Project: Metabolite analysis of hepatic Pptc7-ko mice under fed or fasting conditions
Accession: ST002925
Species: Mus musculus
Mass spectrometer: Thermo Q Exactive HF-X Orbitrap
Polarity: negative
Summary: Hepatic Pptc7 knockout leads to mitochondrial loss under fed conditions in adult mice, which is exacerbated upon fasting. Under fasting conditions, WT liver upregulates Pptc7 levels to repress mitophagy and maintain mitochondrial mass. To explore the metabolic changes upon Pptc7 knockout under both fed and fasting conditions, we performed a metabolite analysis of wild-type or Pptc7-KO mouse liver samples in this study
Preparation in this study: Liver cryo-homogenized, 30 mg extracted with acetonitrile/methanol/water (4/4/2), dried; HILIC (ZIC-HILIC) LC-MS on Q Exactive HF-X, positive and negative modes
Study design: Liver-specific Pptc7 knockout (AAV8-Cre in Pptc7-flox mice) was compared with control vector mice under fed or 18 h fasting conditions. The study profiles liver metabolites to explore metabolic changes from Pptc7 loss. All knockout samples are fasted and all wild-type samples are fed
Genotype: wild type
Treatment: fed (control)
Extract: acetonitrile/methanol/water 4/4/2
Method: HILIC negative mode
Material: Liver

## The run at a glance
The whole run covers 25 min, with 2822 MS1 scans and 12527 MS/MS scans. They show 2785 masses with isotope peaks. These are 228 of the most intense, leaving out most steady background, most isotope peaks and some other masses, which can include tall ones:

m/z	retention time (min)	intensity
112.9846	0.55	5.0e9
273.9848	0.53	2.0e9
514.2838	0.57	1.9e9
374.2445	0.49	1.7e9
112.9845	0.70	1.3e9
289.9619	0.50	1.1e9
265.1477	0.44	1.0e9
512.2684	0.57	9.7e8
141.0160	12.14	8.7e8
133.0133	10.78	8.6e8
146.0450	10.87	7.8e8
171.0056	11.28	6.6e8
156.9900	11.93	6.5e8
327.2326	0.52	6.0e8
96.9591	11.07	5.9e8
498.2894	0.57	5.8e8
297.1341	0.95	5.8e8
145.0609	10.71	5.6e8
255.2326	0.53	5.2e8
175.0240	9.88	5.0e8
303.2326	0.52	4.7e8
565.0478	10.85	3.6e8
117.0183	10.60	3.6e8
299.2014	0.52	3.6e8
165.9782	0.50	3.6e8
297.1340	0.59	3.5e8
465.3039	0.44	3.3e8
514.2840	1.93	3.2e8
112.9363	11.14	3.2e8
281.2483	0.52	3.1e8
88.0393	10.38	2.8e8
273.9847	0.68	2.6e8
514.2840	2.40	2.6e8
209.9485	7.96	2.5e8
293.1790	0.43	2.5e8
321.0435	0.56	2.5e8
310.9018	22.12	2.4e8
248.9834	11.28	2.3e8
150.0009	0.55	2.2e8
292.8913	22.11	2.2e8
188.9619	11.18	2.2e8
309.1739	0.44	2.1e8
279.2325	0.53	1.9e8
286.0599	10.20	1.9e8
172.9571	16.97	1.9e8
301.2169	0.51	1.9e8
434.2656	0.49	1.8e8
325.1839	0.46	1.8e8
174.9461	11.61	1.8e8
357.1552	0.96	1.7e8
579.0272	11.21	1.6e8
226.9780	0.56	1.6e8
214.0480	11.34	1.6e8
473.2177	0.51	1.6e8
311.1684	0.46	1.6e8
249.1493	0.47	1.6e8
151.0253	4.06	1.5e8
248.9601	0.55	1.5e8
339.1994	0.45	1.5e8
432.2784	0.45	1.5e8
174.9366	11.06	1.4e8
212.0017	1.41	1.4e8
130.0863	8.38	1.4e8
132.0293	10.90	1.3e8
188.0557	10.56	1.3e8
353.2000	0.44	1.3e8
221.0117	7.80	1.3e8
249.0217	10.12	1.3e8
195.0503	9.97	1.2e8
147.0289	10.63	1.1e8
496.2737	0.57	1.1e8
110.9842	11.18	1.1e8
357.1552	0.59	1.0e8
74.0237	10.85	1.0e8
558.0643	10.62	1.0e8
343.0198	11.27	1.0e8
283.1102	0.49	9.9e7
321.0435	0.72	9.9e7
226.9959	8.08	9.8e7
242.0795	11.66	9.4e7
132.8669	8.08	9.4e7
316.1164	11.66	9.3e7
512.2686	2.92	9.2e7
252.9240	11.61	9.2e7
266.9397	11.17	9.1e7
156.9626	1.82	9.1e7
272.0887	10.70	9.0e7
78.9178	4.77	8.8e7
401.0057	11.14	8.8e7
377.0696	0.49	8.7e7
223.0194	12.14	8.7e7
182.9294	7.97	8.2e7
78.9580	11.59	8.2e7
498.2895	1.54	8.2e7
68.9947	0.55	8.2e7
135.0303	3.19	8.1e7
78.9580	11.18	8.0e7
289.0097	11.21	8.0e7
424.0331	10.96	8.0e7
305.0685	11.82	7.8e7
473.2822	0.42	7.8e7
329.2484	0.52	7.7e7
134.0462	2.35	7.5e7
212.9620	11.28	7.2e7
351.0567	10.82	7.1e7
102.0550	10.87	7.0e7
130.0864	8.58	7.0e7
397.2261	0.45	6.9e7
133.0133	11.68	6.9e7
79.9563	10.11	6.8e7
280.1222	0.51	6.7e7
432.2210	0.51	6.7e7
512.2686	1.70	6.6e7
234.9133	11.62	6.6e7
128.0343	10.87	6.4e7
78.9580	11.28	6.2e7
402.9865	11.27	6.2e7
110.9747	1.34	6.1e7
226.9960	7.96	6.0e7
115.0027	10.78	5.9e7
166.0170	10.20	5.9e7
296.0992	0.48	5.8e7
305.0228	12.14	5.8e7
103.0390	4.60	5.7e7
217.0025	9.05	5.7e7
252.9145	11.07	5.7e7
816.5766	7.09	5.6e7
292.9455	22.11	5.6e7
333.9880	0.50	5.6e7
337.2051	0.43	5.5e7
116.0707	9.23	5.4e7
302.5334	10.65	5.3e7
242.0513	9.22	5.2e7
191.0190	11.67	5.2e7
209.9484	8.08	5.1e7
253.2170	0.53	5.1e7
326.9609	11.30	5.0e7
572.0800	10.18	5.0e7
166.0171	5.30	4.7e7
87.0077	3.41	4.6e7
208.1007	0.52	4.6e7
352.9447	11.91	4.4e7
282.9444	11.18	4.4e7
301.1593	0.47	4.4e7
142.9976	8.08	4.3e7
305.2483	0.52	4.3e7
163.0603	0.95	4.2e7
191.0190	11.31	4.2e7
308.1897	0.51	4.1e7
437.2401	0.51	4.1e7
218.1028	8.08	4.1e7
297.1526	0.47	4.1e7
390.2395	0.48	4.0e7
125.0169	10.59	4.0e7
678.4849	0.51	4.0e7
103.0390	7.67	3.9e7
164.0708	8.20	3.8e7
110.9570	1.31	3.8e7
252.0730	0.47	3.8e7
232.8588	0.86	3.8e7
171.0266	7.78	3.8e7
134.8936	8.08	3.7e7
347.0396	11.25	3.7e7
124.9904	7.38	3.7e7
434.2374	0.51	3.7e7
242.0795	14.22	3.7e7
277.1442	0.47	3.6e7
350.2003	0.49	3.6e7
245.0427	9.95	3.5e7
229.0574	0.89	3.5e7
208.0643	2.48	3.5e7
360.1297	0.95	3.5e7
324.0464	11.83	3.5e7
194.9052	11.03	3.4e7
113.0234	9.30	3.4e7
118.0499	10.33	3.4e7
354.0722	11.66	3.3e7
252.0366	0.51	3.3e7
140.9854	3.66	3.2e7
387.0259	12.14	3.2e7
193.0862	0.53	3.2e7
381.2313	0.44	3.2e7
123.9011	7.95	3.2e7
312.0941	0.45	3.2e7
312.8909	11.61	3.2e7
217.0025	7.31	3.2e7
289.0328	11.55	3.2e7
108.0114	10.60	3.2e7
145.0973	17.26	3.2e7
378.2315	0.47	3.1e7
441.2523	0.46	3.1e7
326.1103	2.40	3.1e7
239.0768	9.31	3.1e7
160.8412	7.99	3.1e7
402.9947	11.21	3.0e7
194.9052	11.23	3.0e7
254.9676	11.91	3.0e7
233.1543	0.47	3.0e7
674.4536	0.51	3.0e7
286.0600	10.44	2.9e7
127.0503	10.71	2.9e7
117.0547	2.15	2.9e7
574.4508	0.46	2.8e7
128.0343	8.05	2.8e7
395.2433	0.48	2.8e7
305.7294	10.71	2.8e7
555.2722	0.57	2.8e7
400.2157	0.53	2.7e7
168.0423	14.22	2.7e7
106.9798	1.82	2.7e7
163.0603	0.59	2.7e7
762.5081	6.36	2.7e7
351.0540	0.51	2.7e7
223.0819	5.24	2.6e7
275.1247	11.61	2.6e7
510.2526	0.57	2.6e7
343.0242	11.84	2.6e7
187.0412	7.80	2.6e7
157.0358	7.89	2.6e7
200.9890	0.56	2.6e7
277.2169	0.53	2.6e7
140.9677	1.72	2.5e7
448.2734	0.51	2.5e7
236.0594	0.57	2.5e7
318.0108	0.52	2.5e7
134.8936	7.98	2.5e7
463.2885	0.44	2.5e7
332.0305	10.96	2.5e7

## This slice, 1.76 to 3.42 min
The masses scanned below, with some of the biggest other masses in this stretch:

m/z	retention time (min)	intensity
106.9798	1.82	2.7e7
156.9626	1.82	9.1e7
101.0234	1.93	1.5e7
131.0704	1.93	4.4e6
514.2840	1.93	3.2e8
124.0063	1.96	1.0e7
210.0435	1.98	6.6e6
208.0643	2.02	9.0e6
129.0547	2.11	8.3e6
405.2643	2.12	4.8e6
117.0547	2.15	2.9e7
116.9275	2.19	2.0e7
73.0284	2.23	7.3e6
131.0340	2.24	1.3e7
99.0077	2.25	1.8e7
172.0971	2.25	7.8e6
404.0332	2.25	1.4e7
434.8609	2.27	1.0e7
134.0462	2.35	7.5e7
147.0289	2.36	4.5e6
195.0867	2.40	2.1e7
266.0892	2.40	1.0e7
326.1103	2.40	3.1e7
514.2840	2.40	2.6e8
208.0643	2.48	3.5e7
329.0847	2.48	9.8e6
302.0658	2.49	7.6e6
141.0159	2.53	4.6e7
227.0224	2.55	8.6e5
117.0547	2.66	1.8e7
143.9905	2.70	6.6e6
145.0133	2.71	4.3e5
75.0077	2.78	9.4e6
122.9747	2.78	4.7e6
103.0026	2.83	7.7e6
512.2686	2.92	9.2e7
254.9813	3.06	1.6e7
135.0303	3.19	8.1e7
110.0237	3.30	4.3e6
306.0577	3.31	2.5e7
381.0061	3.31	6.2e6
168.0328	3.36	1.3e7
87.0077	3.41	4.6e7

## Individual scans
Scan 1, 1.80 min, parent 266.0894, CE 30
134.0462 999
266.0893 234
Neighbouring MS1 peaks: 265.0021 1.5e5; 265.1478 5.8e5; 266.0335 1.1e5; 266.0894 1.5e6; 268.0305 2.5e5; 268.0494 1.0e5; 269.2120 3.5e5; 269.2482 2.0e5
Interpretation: [M-H]- of C10H13N5O4; probably Adenosine, Nc1ncnc2c1ncn2C1OC(CO)C(O)C1O or a near isomer. (p = 0.70).
Ranked candidates for C10H13N5O4 [M-H]-:
- 48% Adenosine, Nc1ncnc2c1ncn2C1OC(CO)C(O)C1O
- 4% Nc1nncc2c1ncn2C1OC(CO)C(O)C1O
- 48% something else

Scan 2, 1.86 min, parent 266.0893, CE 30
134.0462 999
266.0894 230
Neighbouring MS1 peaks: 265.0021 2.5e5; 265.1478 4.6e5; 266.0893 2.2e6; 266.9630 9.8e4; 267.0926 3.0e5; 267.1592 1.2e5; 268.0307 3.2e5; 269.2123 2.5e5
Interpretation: [M-H]- of C10H13N5O4; probably Adenosine, Nc1ncnc2c1ncn2C1OC(CO)C(O)C1O or a near isomer. (p = 0.70).
Ranked candidates for C10H13N5O4 [M-H]-:
- 48% Adenosine, Nc1ncnc2c1ncn2C1OC(CO)C(O)C1O
- 4% Nc1nncc2c1ncn2C1OC(CO)C(O)C1O
- 48% something else

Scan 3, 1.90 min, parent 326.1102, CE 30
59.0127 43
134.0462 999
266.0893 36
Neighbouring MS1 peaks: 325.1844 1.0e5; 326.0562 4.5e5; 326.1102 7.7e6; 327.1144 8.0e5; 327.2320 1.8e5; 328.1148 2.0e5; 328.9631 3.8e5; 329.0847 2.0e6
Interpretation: Comes out with scan 1, and together they fit one molecule, C10H13N5O4, as [M-H]- there and [M+CH3COO]- here. Fragments: 134.0462 C5H4N5-, 59.0127 C2H3O2-. [M+CH3COO]- of C10H13N5O4, probably Adenosine, Nc1ncnc2c1ncn2C1OC(CO)C(O)C1O. (p = 0.72). Likely class: Purine nucleosides.
Ranked candidates for C10H13N5O4 [M+CH3COO]-:
- 72% Adenosine, Nc1ncnc2c1ncn2C1OC(CO)C(O)C1O
- 28% something else

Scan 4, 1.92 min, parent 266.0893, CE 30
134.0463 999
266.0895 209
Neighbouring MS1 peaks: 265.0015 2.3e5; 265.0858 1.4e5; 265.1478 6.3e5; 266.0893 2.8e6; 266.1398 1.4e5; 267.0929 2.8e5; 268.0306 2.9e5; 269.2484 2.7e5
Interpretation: [M-H]- of C10H13N5O4; probably Adenosine, Nc1ncnc2c1ncn2C1OC(CO)C(O)C1O or a near isomer. (p = 0.70).
Ranked candidates for C10H13N5O4 [M-H]-:
- 48% Adenosine, Nc1ncnc2c1ncn2C1OC(CO)C(O)C1O
- 4% Nc1nncc2c1ncn2C1OC(CO)C(O)C1O
- 48% something else

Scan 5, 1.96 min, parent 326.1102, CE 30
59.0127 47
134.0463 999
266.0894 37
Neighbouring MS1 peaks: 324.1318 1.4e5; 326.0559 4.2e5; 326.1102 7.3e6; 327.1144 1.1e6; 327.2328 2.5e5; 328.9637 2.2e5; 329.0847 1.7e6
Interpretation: Appears at about the same time as scan 1, and together they fit one molecule, C10H13N5O4, as [M-H]- there and [M+CH3COO]- here. [M+CH3COO]- of C10H13N5O4, probably Adenosine, Nc1ncnc2c1ncn2C1OC(CO)C(O)C1O. (p = 0.72). Likely class: Purine nucleosides.
Ranked candidates for C10H13N5O4 [M+CH3COO]-:
- 72% Adenosine, Nc1ncnc2c1ncn2C1OC(CO)C(O)C1O
- 28% something else

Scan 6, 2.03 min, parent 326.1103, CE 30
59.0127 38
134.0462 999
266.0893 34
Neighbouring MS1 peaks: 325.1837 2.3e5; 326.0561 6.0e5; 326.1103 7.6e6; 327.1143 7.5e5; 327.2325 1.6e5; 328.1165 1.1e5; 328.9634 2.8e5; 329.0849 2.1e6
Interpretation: This mass peaks at the same time as that of scan 1, and the two masses fit one molecule, C10H13N5O4, as [M-H]- there and [M+CH3COO]- here. [M+CH3COO]- of C10H13N5O4, probably Adenosine, Nc1ncnc2c1ncn2C1OC(CO)C(O)C1O. (p = 0.72). Likely class: Purine nucleosides.
Ranked candidates for C10H13N5O4 [M+CH3COO]-:
- 72% Adenosine, Nc1ncnc2c1ncn2C1OC(CO)C(O)C1O
- 28% something else

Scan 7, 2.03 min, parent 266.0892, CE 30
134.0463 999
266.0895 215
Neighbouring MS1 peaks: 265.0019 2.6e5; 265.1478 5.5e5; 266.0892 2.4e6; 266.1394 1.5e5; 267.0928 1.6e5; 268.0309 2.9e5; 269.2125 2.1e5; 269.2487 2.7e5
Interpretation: [M-H]- of C10H13N5O4; probably Adenosine, Nc1ncnc2c1ncn2C1OC(CO)C(O)C1O or a near isomer. (p = 0.70).
Ranked candidates for C10H13N5O4 [M-H]-:
- 48% Adenosine, Nc1ncnc2c1ncn2C1OC(CO)C(O)C1O
- 4% Nc1nncc2c1ncn2C1OC(CO)C(O)C1O
- 48% something else

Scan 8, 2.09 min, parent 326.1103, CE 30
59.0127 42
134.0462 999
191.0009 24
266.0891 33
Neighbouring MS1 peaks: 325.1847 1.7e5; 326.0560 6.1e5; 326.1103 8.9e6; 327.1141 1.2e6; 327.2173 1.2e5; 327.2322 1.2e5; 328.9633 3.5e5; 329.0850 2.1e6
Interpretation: This mass peaks at the same time as that of scan 1, and together they fit one molecule, C10H13N5O4, as [M-H]- there and [M+CH3COO]- here. [M+CH3COO]- of C10H13N5O4, probably Adenosine, Nc1ncnc2c1ncn2C1OC(CO)C(O)C1O. (p = 0.72). Likely class: Purine nucleosides.
Ranked candidates for C10H13N5O4 [M+CH3COO]-:
- 72% Adenosine, Nc1ncnc2c1ncn2C1OC(CO)C(O)C1O
- 28% something else

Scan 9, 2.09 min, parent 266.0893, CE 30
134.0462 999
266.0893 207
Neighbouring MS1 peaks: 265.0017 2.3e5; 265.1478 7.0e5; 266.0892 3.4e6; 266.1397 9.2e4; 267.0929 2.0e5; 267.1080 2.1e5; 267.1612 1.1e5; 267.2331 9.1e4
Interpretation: [M-H]- of C10H13N5O4, probably Adenosine, Nc1ncnc2c1ncn2C1OC(CO)C(O)C1O. (p = 0.79).
Ranked candidates for C10H13N5O4 [M-H]-:
- 79% Adenosine, Nc1ncnc2c1ncn2C1OC(CO)C(O)C1O
- 21% something else

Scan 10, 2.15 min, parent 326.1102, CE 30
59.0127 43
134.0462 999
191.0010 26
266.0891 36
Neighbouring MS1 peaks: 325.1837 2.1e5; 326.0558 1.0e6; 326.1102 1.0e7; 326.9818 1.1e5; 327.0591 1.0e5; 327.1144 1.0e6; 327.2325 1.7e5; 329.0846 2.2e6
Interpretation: This mass peaks at the same time as that of scan 1, and the two masses fit one molecule, C10H13N5O4, as [M-H]- there and [M+CH3COO]- here. [M+CH3COO]- of C10H13N5O4, probably Adenosine, Nc1ncnc2c1ncn2C1OC(CO)C(O)C1O. (p = 0.72). Likely class: Purine nucleosides.
Ranked candidates for C10H13N5O4 [M+CH3COO]-:
- 72% Adenosine, Nc1ncnc2c1ncn2C1OC(CO)C(O)C1O
- 28% something else

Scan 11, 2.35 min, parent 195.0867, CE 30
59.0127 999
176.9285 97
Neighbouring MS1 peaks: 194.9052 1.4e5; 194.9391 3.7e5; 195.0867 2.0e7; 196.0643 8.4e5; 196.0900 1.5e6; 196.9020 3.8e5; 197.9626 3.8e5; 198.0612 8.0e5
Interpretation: Tentative composition C7H15O6-. (p = 0.80)

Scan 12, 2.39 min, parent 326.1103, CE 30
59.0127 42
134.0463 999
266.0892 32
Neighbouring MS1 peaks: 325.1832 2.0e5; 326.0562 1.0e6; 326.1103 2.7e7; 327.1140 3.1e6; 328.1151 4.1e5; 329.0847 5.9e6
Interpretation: This mass peaks at the same time as that of scan 1, and together they fit one molecule, C10H13N5O4, as [M-H]- there and [M+CH3COO]- here. Fragment formulas: 134.0463 C5H4N5-, 59.0127 C2H3O2-. [M+CH3COO]- of C10H13N5O4, probably Adenosine, Nc1ncnc2c1ncn2C1OC(CO)C(O)C1O. (p = 0.72). Likely class: Purine nucleosides.
Ranked candidates for C10H13N5O4 [M+CH3COO]-:
- 72% Adenosine, Nc1ncnc2c1ncn2C1OC(CO)C(O)C1O
- 28% something else

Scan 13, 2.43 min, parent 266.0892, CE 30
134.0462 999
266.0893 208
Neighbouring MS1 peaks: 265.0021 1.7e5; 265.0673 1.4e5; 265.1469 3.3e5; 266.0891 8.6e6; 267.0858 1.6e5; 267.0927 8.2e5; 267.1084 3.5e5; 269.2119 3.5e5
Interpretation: [M-H]- of C10H13N5O4; probably Adenosine, Nc1ncnc2c1ncn2C1OC(CO)C(O)C1O or a near isomer. (p = 0.70).
Ranked candidates for C10H13N5O4 [M-H]-:
- 49% Adenosine, Nc1ncnc2c1ncn2C1OC(CO)C(O)C1O
- 5% Nc1nncc2c1ncn2C1OC(CO)C(O)C1O
- 46% something else

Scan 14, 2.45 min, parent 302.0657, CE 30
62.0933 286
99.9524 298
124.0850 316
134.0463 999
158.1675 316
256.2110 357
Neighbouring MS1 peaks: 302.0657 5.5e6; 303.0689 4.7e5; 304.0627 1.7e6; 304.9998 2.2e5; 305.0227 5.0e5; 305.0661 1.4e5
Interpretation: This mass peaks at the same time as that of scan 1, and the two masses fit one molecule, C10H13N5O4, as [M-H]- there and [M+Cl]- here. [M+Cl]- of C10H13N5O4; best candidate, uncertain: Adenosine, Nc1ncnc2c1ncn2C1OC(CO)C(O)C1O.

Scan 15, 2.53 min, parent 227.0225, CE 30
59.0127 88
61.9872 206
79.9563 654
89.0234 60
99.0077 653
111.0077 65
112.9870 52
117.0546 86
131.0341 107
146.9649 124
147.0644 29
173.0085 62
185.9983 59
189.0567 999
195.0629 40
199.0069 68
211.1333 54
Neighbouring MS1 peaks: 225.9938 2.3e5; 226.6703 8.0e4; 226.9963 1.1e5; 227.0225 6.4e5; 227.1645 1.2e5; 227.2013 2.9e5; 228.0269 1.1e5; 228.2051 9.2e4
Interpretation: Tentative composition C6H11O7S-. This spectrum alone may not be enough to confirm it. (p = 0.79)

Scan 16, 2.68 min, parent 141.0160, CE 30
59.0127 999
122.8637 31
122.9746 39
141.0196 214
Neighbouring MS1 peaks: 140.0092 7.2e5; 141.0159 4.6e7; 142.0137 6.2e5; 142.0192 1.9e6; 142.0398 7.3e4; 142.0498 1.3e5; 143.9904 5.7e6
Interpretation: Tentative composition C4H6NaO4-. This ion alone may not settle the call. (p = 0.63)

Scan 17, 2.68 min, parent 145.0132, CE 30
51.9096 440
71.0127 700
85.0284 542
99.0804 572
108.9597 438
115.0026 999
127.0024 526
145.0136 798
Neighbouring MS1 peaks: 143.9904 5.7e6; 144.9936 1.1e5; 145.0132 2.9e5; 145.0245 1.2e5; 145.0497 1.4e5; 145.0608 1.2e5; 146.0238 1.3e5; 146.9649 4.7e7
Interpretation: Fragments: 127.0024 C5H3O4-, 115.0026 C4H3O4-, 71.0127 C3H3O2-. Tentative composition C5H5O5-. (p = 0.72) The spectrum may be mixed.

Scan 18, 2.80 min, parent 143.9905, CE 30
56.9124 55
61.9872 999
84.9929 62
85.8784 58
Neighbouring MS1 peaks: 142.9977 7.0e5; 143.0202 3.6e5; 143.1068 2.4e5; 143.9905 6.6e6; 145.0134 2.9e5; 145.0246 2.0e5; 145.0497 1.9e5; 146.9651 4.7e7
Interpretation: Reads as inorganic or metal-containing ion. (p = 0.65)

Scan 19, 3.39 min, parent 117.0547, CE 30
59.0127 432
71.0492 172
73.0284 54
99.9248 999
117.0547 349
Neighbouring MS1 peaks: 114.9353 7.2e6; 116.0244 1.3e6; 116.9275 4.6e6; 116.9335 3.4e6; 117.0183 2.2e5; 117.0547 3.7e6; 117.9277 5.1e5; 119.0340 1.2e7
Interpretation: Fragments: 73.0284 C3H5O2-, 71.0492 C4H7O-, 59.0127 C2H3O2-. The ion is C5H9O3-. The spectrum may be mixed.

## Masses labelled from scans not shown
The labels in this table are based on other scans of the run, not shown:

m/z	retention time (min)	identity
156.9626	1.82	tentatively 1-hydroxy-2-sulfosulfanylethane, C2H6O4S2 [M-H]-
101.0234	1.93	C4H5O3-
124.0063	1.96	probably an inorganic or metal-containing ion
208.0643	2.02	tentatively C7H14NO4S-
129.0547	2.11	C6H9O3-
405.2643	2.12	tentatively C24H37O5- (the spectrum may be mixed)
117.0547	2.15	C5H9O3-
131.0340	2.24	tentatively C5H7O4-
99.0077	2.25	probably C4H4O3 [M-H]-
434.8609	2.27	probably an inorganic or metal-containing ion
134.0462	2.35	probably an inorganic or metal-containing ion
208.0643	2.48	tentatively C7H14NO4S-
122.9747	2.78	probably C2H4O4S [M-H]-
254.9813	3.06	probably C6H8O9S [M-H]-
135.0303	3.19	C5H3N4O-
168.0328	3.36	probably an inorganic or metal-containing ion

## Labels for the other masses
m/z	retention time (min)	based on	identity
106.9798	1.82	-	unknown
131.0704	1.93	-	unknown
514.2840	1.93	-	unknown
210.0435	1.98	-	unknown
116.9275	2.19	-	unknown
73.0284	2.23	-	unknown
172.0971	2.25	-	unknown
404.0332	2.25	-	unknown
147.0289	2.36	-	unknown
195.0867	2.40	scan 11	tentatively C7H15O6-
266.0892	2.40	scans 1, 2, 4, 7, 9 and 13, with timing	probably [M-H]- of the molecule that gives 326.1103 (likely Adenosine)
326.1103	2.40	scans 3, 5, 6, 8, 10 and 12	likely Adenosine, C10H13N5O4 [M+CH3COO]-
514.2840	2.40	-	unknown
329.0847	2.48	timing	probably [M+NO3]- of the molecule that gives 326.1103 (likely Adenosine)
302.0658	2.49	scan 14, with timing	probably [M+Cl]- of the molecule that gives 326.1103 (likely Adenosine)
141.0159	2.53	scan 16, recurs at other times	tentatively C4H6NaO4- (perhaps background, or a peak's tail)
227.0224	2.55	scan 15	tentatively C6H11O7S-
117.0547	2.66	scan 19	probably C5H9O3- (the spectrum may be mixed)
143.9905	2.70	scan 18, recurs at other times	probably an inorganic or metal-containing ion (perhaps background, or a peak's tail)
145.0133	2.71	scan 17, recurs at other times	tentatively C5H5O5- (the spectrum may be mixed) (perhaps background, or a peak's tail)
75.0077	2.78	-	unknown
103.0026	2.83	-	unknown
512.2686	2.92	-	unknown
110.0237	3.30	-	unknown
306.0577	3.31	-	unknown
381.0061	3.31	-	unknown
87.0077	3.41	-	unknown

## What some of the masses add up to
- At 2.40 min, 4 masses probably come from one molecule, likely Adenosine (C10H13N5O4): 326.1103 [M+CH3COO]-, 266.0892 [M-H]-, 302.0658 [M+Cl]- and 329.0847 [M+NO3]-.